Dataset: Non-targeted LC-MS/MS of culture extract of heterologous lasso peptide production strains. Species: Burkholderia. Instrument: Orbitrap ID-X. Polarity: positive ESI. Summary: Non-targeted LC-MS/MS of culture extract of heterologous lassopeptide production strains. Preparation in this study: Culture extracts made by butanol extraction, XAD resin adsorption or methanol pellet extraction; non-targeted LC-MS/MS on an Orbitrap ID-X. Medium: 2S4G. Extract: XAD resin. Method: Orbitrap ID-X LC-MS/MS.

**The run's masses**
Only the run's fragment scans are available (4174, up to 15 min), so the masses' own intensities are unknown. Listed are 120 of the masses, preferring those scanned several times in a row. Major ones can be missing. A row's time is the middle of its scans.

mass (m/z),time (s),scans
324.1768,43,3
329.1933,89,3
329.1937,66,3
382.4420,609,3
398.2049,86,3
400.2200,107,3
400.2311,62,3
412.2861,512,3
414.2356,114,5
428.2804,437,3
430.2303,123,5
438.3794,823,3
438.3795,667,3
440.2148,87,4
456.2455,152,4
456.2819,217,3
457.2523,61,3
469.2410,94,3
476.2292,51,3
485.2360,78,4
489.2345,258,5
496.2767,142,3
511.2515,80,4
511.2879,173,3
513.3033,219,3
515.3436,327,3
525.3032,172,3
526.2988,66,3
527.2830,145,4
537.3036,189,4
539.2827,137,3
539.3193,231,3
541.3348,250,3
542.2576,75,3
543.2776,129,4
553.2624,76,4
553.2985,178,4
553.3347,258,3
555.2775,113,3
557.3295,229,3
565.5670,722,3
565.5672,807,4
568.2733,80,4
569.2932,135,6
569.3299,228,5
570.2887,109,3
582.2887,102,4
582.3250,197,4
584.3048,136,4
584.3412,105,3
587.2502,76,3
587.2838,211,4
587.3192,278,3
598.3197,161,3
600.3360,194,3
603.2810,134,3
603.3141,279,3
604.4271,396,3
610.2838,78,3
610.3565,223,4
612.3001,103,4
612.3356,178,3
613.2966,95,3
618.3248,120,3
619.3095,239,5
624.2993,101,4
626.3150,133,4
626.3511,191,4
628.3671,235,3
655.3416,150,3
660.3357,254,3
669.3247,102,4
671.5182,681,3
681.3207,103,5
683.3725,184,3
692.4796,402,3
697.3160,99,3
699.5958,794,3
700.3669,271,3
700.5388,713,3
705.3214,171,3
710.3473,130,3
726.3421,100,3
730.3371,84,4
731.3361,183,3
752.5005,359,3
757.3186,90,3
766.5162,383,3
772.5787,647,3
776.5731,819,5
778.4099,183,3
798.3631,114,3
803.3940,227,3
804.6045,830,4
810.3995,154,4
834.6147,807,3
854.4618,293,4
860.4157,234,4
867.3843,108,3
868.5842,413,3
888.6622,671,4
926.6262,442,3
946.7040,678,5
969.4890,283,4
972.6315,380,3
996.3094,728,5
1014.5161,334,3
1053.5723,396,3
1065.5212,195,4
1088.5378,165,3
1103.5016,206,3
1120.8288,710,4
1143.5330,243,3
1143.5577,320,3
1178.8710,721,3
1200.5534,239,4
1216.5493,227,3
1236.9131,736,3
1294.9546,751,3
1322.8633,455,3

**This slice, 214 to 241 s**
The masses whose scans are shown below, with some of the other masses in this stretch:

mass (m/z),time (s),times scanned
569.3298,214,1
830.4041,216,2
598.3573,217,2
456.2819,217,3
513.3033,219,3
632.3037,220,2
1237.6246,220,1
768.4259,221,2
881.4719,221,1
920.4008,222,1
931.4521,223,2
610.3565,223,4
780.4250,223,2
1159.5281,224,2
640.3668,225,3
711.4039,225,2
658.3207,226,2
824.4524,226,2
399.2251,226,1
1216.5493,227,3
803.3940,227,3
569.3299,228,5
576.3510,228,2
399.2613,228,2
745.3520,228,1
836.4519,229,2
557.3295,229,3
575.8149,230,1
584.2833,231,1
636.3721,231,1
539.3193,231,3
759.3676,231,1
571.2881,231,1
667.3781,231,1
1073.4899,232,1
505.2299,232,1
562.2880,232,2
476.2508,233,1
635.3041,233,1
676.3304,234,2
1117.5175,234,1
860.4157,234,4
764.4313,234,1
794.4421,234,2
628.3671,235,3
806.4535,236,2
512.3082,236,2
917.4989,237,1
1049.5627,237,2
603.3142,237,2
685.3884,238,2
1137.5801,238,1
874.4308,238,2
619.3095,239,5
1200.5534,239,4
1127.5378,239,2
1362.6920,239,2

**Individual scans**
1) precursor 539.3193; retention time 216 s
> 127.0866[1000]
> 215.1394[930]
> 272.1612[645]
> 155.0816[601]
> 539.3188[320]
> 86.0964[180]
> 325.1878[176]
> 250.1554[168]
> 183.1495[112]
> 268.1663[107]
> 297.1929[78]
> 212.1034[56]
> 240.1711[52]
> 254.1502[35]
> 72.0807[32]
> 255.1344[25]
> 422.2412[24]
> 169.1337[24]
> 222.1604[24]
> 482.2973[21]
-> C25H43N6O7+; most likely C25H42N6O7 as [M+H]+. No structure assigned. (p = 0.99). Likely class: Polypeptides.
Fragment ions:
86.0964 C5H12N+
183.1495 C10H19N2O+
212.1034 C9H14N3O3+
215.1394 C10H19N2O3+
240.1711 C12H22N3O2+
250.1554 C13H20N3O2+
268.1663 C13H22N3O3+
272.1612 C12H22N3O4+
297.1929 C14H25N4O3+
325.1878 C15H25N4O4+
539.3188 precursor
Ranked candidates for C25H42N6O7 [M+H]+:
CCC(C)C(NC(=O)C1CCCN1C(=O)CN)C(=O)NCC(=O)N1CCCC1C(=O)NC(C(=O)O)C(C)C (0.25)
CC(C)CC(NC(=O)C1CCCN1C(=O)CN)C(=O)NCC(=O)N1CCCC1C(=O)NC(C(=O)O)C(C)C (in silico) (0.06)
something else (0.69)

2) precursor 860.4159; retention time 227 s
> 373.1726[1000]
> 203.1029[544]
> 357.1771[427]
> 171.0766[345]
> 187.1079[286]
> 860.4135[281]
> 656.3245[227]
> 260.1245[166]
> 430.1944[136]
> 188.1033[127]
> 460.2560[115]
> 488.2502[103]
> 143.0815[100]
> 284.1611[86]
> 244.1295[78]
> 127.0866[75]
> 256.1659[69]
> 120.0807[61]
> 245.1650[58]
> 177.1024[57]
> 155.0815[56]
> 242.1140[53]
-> Fragments with one fitting formula: 171.0766 C7H11N2O3+, 143.0815 C6H11N2O2+, 120.0807 C8H10N+.

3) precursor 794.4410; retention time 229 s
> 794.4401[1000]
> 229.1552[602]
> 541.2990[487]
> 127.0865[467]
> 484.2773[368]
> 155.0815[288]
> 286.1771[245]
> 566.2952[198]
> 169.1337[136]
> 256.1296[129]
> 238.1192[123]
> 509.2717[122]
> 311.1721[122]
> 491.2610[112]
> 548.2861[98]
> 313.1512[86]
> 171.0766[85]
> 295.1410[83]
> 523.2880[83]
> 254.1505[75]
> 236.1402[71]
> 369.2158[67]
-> Fragments with one fitting formula: 171.0766 C7H11N2O3+, 169.1337 C9H17N2O+.

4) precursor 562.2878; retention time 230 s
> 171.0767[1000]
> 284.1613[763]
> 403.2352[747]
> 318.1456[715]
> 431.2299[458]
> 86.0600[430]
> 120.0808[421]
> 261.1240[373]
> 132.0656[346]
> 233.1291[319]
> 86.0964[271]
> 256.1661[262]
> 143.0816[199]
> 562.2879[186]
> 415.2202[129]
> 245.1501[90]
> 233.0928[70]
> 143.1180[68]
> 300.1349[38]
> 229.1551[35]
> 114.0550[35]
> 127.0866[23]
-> C27H40N5O8+; most likely C27H39N5O8 as [M+H]+. No structure assigned. (p = 0.98). Likely class: Carboxylic acids and derivatives.
Fragment ions:
86.0600 C4H8NO+
86.0964 C5H12N+
120.0808 C8H10N+
132.0656 C5H10NO3+
143.0816 C6H11N2O2+
143.1180 C7H15N2O+
171.0767 C7H11N2O3+
233.0928 C12H13N2O3+
233.1291 C13H17N2O2+
245.1501 C11H21N2O4+
256.1661 C12H22N3O3+
261.1240 C14H17N2O3+
284.1613 C13H22N3O4+
318.1456 C16H20N3O4+
403.2352 C21H31N4O4+
431.2299 C22H31N4O5+
562.2879 precursor

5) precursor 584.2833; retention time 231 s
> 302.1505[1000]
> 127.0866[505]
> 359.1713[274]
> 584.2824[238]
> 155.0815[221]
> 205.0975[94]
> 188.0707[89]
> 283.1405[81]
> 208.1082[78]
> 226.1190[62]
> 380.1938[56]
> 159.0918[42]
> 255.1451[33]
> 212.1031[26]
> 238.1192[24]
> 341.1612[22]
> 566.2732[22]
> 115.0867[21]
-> C28H38N7O7+; most likely C28H37N7O7 as [M+H]+. No structure assigned. (p = 1.00).
Fragment ions:
159.0918 C10H11N2+
188.0707 C11H10NO2+
205.0975 C11H13N2O2+
208.1082 C10H14N3O2+
226.1190 C10H16N3O3+
283.1405 C12H19N4O4+
302.1505 C16H20N3O3+
359.1713 C18H23N4O4+
380.1938 C17H26N5O5+
584.2824 precursor
Ranked candidates for C28H37N7O7 [M+H]+:
CC(NC(=O)C1CCCN1C(=O)CN)C(=O)NCC(=O)N1CCCC1C(=O)NC(Cc1c[nH]c2ccccc12)C(=O)O (in silico) (0.11)
something else (0.89)

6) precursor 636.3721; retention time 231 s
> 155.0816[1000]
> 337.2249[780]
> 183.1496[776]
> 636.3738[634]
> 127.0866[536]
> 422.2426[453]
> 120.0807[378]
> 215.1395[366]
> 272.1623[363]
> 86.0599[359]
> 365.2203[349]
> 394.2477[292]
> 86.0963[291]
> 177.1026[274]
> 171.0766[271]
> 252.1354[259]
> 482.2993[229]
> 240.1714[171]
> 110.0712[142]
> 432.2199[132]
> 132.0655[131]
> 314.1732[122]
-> Best ion formula, uncertain: C30H50N7O8+. This ion alone may not settle the call. (p = 0.70).
Fragment ions:
86.0599 C4H8NO+
86.0963 C5H12N+
110.0712 C5H8N3+
120.0807 C8H10N+
132.0655 C5H10NO3+
171.0766 C7H11N2O3+
177.1026 C10H13N2O+
183.1496 C10H19N2O+
215.1395 C10H19N2O3+
240.1714 C12H22N3O2+
272.1623 C13H18N7+
314.1732 C15H20N7O+
422.2426 C22H34N2O6+•
432.2199 C16H30N7O7+
636.3738 precursor

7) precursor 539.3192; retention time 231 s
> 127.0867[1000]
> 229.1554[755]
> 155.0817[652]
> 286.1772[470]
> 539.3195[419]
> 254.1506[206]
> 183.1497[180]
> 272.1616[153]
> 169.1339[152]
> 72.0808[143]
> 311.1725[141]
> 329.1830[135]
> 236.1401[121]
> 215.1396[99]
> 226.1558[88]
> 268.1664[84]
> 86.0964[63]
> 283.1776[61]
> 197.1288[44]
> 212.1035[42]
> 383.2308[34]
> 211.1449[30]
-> C25H43N6O7+; most likely C25H42N6O7 as [M+H]+. No structure assigned. (p = 0.98).
Fragment ions:
72.0808 C4H10N+
86.0964 C5H12N+
169.1339 C9H17N2O+
183.1497 C10H19N2O+
197.1288 C10H17N2O2+
212.1035 C9H14N3O3+
215.1396 C10H19N2O3+
226.1558 C11H20N3O2+
229.1554 C11H21N2O3+
236.1401 C12H18N3O2+
254.1506 C12H20N3O3+
268.1664 C13H22N3O3+
272.1616 C12H22N3O4+
283.1776 C13H23N4O3+
286.1772 C13H24N3O4+
311.1725 C14H23N4O4+
329.1830 C14H25N4O5+
539.3195 precursor

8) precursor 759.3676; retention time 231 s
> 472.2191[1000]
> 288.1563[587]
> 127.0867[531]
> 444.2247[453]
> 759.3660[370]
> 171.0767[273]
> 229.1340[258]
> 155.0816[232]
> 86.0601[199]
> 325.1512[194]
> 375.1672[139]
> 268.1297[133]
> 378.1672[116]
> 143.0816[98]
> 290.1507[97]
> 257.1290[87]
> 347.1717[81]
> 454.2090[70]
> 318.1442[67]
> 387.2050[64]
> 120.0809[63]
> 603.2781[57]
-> Fragments with one fitting formula: 171.0767 C7H11N2O3+, 143.0816 C6H11N2O2+, 120.0809 C8H10N+, 86.0601 C4H8NO+.

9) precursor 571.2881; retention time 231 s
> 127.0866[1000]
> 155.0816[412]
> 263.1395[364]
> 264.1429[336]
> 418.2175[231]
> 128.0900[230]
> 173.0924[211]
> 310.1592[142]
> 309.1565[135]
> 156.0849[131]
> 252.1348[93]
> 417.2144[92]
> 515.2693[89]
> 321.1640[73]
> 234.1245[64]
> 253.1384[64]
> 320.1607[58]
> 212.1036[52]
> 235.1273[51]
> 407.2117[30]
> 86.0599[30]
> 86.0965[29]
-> C28H39N6O7+; most likely C28H38N6O7 as [M+H]+. No structure assigned. (p = 1.00).
Fragment ions:
173.0924 C7H13N2O3+
212.1036 C9H14N3O3+
234.1245 C12H16N3O2+
252.1348 C12H18N3O3+
263.1395 C14H19N2O3+
309.1565 C14H21N4O4+
310.1592 C23H20N+
320.1607 C16H22N3O4+
417.2144 C21H29N4O5+
418.2175 C16H30N6O7+•
Ranked candidates for C28H38N6O7 [M+H]+:
NCC(=O)N1CCCC1C(=O)N1CCCC1C(=O)NCC(=O)N1CCCC1C(=O)NC(Cc1ccccc1)C(=O)O (in silico) (0.11)
something else (0.89)

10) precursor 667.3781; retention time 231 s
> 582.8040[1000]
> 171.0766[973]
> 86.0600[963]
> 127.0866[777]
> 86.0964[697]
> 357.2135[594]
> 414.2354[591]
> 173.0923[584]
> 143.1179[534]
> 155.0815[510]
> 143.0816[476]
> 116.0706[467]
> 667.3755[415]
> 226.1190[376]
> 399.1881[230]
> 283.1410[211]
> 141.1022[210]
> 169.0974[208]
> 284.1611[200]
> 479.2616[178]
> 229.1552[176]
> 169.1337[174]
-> Fragments with one fitting formula: 173.0923 C7H13N2O3+, 171.0766 C7H11N2O3+, 169.1337 C9H17N2O+, 169.0974 C8H13N2O2+, 143.1179 C7H15N2O+, 143.0816 C6H11N2O2+, 141.1022 C7H13N2O+, 116.0706 C5H10NO2+, 86.0964 C5H12N+, 86.0600 C4H8NO+. Often a marker: 86.0964 (leucine or isoleucine immonium); isomers are possible.

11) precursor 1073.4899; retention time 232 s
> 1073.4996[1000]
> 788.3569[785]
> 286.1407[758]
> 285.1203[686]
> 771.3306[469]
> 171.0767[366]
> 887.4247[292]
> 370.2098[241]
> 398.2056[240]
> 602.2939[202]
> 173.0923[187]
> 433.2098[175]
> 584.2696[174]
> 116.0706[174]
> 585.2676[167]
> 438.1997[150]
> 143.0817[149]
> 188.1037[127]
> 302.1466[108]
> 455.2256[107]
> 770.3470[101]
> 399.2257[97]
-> Fragments with one fitting formula: 173.0923 C7H13N2O3+, 171.0767 C7H11N2O3+, 143.0817 C6H11N2O2+, 116.0706 C5H10NO2+.

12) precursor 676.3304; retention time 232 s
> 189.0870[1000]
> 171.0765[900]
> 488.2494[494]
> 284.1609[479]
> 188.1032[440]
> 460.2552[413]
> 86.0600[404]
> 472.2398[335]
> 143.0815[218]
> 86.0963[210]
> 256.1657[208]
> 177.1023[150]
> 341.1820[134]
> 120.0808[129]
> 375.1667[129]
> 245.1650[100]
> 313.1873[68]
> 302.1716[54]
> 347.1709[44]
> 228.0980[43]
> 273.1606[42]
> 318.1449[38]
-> C31H46N7O10+; most likely C31H45N7O10 as [M+H]+. No structure assigned. (p = 0.99).
Fragment ions:
86.0600 C4H8NO+
86.0963 C5H12N+
120.0808 C8H10N+
143.0815 C6H11N2O2+
171.0765 C7H11N2O3+
177.1023 C10H13N2O+
188.1032 C7H14N3O3+
189.0870 C7H13N2O4+
228.0980 C9H14N3O4+
245.1650 C15H21N2O+
256.1657 C12H22N3O3+
273.1606 C16H21N2O2+
313.1873 C14H25N4O4+
472.2398 C20H34N5O8+

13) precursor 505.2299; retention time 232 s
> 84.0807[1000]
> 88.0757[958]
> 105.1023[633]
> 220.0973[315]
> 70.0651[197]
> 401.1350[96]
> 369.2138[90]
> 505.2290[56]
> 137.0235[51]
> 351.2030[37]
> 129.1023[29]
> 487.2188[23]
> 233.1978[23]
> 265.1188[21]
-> C24H33N4O8+; most likely C24H32N4O8 as [M+H]+. No structure assigned. (p = 0.98).
Fragment ions:
70.0651 C4H8N+
84.0807 C5H10N+
88.0757 C4H10NO+
105.1023 C4H13N2O+
137.0235 C7H5O3+
220.0973 C12H14NO3+
369.2138 C17H29N4O5+
401.1350 C20H21N2O7+
505.2290 precursor

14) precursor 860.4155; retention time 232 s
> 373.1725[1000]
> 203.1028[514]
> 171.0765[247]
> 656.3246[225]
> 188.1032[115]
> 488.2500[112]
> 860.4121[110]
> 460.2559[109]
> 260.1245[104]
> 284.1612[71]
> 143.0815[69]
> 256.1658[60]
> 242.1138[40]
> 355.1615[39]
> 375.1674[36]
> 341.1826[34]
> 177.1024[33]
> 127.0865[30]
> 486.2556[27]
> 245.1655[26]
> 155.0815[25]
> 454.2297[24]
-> C39H58N9O13+; most likely C39H57N9O13 as [M+H]+. No structure assigned. (p = 0.90).
Fragment ions:
143.0815 C6H11N2O2+
171.0765 C7H11N2O3+
188.1032 C7H14N3O3+
203.1028 C8H15N2O4+
256.1658 C12H22N3O3+
656.3246 C28H46N7O11+
860.4121 precursor

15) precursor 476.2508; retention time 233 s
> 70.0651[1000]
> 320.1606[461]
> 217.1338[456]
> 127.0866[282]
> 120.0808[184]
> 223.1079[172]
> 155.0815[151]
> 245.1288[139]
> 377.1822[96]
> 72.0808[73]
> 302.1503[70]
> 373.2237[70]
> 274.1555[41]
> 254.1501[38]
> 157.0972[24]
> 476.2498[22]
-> C23H34N5O6+; most likely C23H33N5O6 as [M+H]+. No structure assigned. (p = 0.95).
Fragment ions:
70.0651 C4H8N+
72.0808 C4H10N+
120.0808 C8H10N+
217.1338 C13H17N2O+
223.1079 C11H15N2O3+
245.1288 C14H17N2O2+
274.1555 C15H20N3O2+
302.1503 C16H20N3O3+
320.1606 C16H22N3O4+
373.2237 C20H29N4O3+
377.1822 C18H25N4O5+ loss of C5H9NO
476.2498 precursor
Ranked candidates for C23H33N5O6 [M+H]+:
CC(C)C(NC(=O)CN)C(=O)N1CCCC1C(=O)NCC(=O)NC(Cc1ccccc1)C(=O)O (in silico) (0.18)
something else (0.82)

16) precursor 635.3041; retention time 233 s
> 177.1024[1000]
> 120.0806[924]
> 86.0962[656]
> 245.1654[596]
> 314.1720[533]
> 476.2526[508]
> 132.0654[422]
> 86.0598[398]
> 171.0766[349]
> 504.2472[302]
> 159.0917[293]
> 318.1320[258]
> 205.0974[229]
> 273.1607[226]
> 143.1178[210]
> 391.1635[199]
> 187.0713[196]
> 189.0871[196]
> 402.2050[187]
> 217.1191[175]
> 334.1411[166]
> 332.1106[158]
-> Best ion formula, uncertain: C29H43N6O10+. This scan alone may not settle the call. (p = 0.79).
Fragment ions:
86.0598 C4H8NO+
86.0962 C5H12N+
120.0806 C8H10N+
132.0654 C5H10NO3+
143.1178 C7H15N2O+
159.0917 C10H11N2+
171.0766 C7H11N2O3+
177.1024 C10H13N2O+
187.0713 C7H11N2O4+
189.0871 C7H13N2O4+
205.0974 C11H13N2O2+
245.1654 C15H21N2O+
273.1607 C16H21N2O2+
314.1720 C14H24N3O5+
391.1635 C20H25NO7+•
402.2050 C26H28NO3+
Ranked candidates for C29H42N6O10 [M+H]+:
CC(=O)NC(CCC(N)=O)C(=O)NC(C)C(=O)NC(CC(=O)O)C(=O)NC(CC(C)C)C(=O)NC(Cc1ccccc1)C(=O)O (0.14)
CC(=O)NC(CCC(N)=O)C(=O)NC(CC(C)C)C(=O)NC(CC(=O)O)C(=O)NC(C)C(=O)NC(Cc1ccccc1)C(=O)O (0.06)
something else (0.80)

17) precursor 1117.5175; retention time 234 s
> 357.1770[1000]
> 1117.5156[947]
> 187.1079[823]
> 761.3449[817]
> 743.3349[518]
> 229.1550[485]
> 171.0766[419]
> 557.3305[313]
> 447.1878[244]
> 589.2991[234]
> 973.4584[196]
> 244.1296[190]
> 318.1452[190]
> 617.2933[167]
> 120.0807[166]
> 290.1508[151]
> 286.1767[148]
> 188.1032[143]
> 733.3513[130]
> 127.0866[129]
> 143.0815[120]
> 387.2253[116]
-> Fragments with one fitting formula: 171.0766 C7H11N2O3+, 143.0815 C6H11N2O2+, 120.0807 C8H10N+. Often a marker: 120.0807 (phenylalanine immonium); isomers are possible.

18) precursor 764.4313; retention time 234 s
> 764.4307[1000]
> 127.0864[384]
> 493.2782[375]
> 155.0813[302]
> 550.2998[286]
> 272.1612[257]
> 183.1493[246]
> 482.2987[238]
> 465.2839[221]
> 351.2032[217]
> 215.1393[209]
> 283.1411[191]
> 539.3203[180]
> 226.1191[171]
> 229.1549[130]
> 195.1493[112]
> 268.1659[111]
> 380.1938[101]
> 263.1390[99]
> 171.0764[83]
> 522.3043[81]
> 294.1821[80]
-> Best ion formula, uncertain: C35H58N9O10+. (p = 0.77).
Fragment ions:
171.0764 C7H11N2O3+
183.1493 C10H19N2O+
195.1493 C11H19N2O+
215.1393 C10H19N2O3+
226.1191 C10H16N3O3+
229.1549 C11H21N2O3+
263.1390 C14H19N2O3+
268.1659 C13H22N3O3+
294.1821 C15H24N3O3+
764.4307 precursor
Ranked candidates for C35H57N9O10 [M+H]+:
CCC(C)C(NC(=O)C1CCCN1C(=O)CNC(=O)C(C)NC(=O)C1CCCN1C(=O)CN)C(=O)NCC(=O)N1CCCC1C(=O)NC(C(=O)O)C(C)C (0.19)
CC(C)CC(NC(=O)C1CCCN1C(=O)CNC(=O)C(C)NC(=O)C1CCCN1C(=O)CN)C(=O)NCC(=O)N1CCCC1C(=O)NC(C(=O)O)C(C)C (in silico) (0.07)
something else (0.74)

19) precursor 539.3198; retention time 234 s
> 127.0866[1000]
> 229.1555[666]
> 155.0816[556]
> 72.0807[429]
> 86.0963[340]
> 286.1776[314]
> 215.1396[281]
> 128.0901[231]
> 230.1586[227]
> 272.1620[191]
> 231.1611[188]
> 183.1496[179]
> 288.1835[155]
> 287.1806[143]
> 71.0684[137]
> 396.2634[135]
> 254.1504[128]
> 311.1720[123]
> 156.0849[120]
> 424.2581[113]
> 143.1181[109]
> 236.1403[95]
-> C25H43N6O7+; most likely C25H42N6O7 as [M+H]+. No structure assigned. (p = 0.93).
Fragment ions:
72.0807 C4H10N+
86.0963 C5H12N+
143.1181 C7H15N2O+
183.1496 C10H19N2O+
215.1396 C10H19N2O3+
229.1555 C11H21N2O3+
236.1403 C12H18N3O2+
254.1504 C12H20N3O3+
288.1835 C17H24N2O2+•
311.1720 C14H23N4O4+

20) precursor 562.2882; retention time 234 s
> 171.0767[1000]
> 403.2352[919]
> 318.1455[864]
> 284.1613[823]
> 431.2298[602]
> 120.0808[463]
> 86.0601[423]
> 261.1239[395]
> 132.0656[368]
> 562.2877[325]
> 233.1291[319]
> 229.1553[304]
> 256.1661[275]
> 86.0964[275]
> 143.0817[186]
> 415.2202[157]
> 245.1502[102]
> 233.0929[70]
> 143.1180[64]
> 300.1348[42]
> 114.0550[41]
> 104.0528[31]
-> C27H40N5O8+; most likely C27H39N5O8 as [M+H]+. No structure assigned. (p = 0.98).
Fragment ions:
86.0601 C4H8NO+
86.0964 C5H12N+
114.0550 C5H8NO2+
120.0808 C8H10N+
132.0656 C5H10NO3+
143.0817 C6H11N2O2+
143.1180 C7H15N2O+
171.0767 C7H11N2O3+
229.1553 C11H21N2O3+
233.0929 C12H13N2O3+
233.1291 C13H17N2O2+
245.1502 C11H21N2O4+
256.1661 C12H22N3O3+
261.1239 C14H17N2O3+
284.1613 C13H22N3O4+
300.1348 C16H18N3O3+
318.1455 C16H20N3O4+
403.2352 C21H31N4O4+
431.2298 C22H31N4O5+
562.2877 precursor

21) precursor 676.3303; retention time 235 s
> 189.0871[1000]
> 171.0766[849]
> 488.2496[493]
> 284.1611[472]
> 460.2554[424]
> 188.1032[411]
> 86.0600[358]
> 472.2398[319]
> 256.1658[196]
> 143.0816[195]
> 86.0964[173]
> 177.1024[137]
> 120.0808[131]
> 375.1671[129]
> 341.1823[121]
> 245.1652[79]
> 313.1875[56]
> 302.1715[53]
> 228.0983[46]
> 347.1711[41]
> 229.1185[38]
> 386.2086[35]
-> C31H46N7O10+; most likely C31H45N7O10 as [M+H]+. No structure assigned. (p = 0.99). Likely class: Carboxylic acids and derivatives.
Fragment ions:
86.0600 C4H8NO+
86.0964 C5H12N+
120.0808 C8H10N+
143.0816 C6H11N2O2+
171.0766 C7H11N2O3+
177.1024 C10H13N2O+
188.1032 C7H14N3O3+
189.0871 C7H13N2O4+
228.0983 C9H14N3O4+
245.1652 C15H21N2O+
256.1658 C12H22N3O3+
313.1875 C14H25N4O4+
375.1671 C18H23N4O5+
472.2398 C20H34N5O8+

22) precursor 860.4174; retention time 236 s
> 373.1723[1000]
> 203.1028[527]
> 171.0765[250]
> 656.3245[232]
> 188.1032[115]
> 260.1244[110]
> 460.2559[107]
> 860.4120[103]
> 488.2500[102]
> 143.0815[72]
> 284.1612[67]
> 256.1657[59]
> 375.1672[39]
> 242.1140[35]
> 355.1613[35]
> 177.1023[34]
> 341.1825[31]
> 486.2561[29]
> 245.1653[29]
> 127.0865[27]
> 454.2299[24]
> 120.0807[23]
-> C39H58N9O13+; most likely C39H57N9O13 as [M+H]+. No structure assigned. (p = 0.90).
Fragment ions:
143.0815 C6H11N2O2+
171.0765 C7H11N2O3+
188.1032 C7H14N3O3+
203.1028 C8H15N2O4+
256.1657 C12H22N3O3+
260.1244 C10H18N3O5+
656.3245 C28H46N7O11+
860.4120 precursor

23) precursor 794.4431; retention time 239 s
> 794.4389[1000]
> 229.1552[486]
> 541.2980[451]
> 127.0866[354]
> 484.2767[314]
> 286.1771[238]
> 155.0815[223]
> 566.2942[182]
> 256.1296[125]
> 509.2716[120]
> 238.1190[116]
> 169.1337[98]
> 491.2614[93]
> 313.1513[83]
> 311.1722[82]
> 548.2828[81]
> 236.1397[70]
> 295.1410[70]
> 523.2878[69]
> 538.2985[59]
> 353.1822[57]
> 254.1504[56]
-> Best ion formula, uncertain: C36H60N9O11+. This ion alone may not settle the call. (p = 0.64).
Fragment ions:
169.1337 C9H17N2O+
229.1552 C11H21N2O3+
236.1397 C12H18N3O2+
238.1190 C11H16N3O3+
254.1504 C12H20N3O3+
541.2980 C24H41N6O8+
794.4389 precursor

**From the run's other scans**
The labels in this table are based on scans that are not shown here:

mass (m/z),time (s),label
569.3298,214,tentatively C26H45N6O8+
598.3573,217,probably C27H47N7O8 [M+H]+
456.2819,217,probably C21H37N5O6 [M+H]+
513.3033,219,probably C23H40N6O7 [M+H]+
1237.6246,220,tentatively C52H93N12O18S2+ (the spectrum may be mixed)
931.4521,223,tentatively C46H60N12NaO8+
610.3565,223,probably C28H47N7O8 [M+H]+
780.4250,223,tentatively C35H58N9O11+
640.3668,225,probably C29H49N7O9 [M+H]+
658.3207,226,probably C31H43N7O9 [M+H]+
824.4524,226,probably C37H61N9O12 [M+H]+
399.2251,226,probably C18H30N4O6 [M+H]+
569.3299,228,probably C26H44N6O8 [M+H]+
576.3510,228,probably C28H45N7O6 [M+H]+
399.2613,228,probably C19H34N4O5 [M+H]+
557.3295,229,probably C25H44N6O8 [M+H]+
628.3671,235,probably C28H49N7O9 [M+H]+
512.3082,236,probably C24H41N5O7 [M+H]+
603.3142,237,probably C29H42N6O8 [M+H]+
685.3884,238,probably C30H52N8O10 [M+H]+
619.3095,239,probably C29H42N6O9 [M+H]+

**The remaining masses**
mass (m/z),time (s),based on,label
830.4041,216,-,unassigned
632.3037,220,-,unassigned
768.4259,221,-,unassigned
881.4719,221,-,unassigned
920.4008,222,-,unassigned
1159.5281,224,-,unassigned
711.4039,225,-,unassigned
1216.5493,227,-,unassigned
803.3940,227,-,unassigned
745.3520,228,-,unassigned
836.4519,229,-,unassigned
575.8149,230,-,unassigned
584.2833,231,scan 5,probably C28H37N7O7 [M+H]+
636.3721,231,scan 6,tentatively C30H50N7O8+
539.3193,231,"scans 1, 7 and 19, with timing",probably [M+H-H2O]+ of the molecule that gives 557.3295 (C25H44N6O8)
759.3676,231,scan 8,unassigned
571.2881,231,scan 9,probably C28H38N6O7 [M+H]+
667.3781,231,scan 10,unassigned
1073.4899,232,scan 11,unassigned
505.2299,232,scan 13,probably C24H32N4O8 [M+H]+
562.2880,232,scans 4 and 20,probably C27H39N5O8 [M+H]+
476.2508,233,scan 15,probably C23H33N5O6 [M+H]+
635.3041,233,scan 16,tentatively C29H43N6O10+
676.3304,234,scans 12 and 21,probably C31H45N7O10 [M+H]+
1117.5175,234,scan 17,unassigned
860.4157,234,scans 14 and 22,probably C39H57N9O13 [M+H]+
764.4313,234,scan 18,tentatively C35H58N9O10+
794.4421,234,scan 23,tentatively C36H60N9O11+
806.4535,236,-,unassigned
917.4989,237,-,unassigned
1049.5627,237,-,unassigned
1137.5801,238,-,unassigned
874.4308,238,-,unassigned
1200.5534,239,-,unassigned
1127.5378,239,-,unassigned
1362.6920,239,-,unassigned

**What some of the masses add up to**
- At 229 s, 2 masses probably come from one molecule, C25H44N6O8: 557.3295 [M+H]+ and 539.3193 [M+H-H2O]+.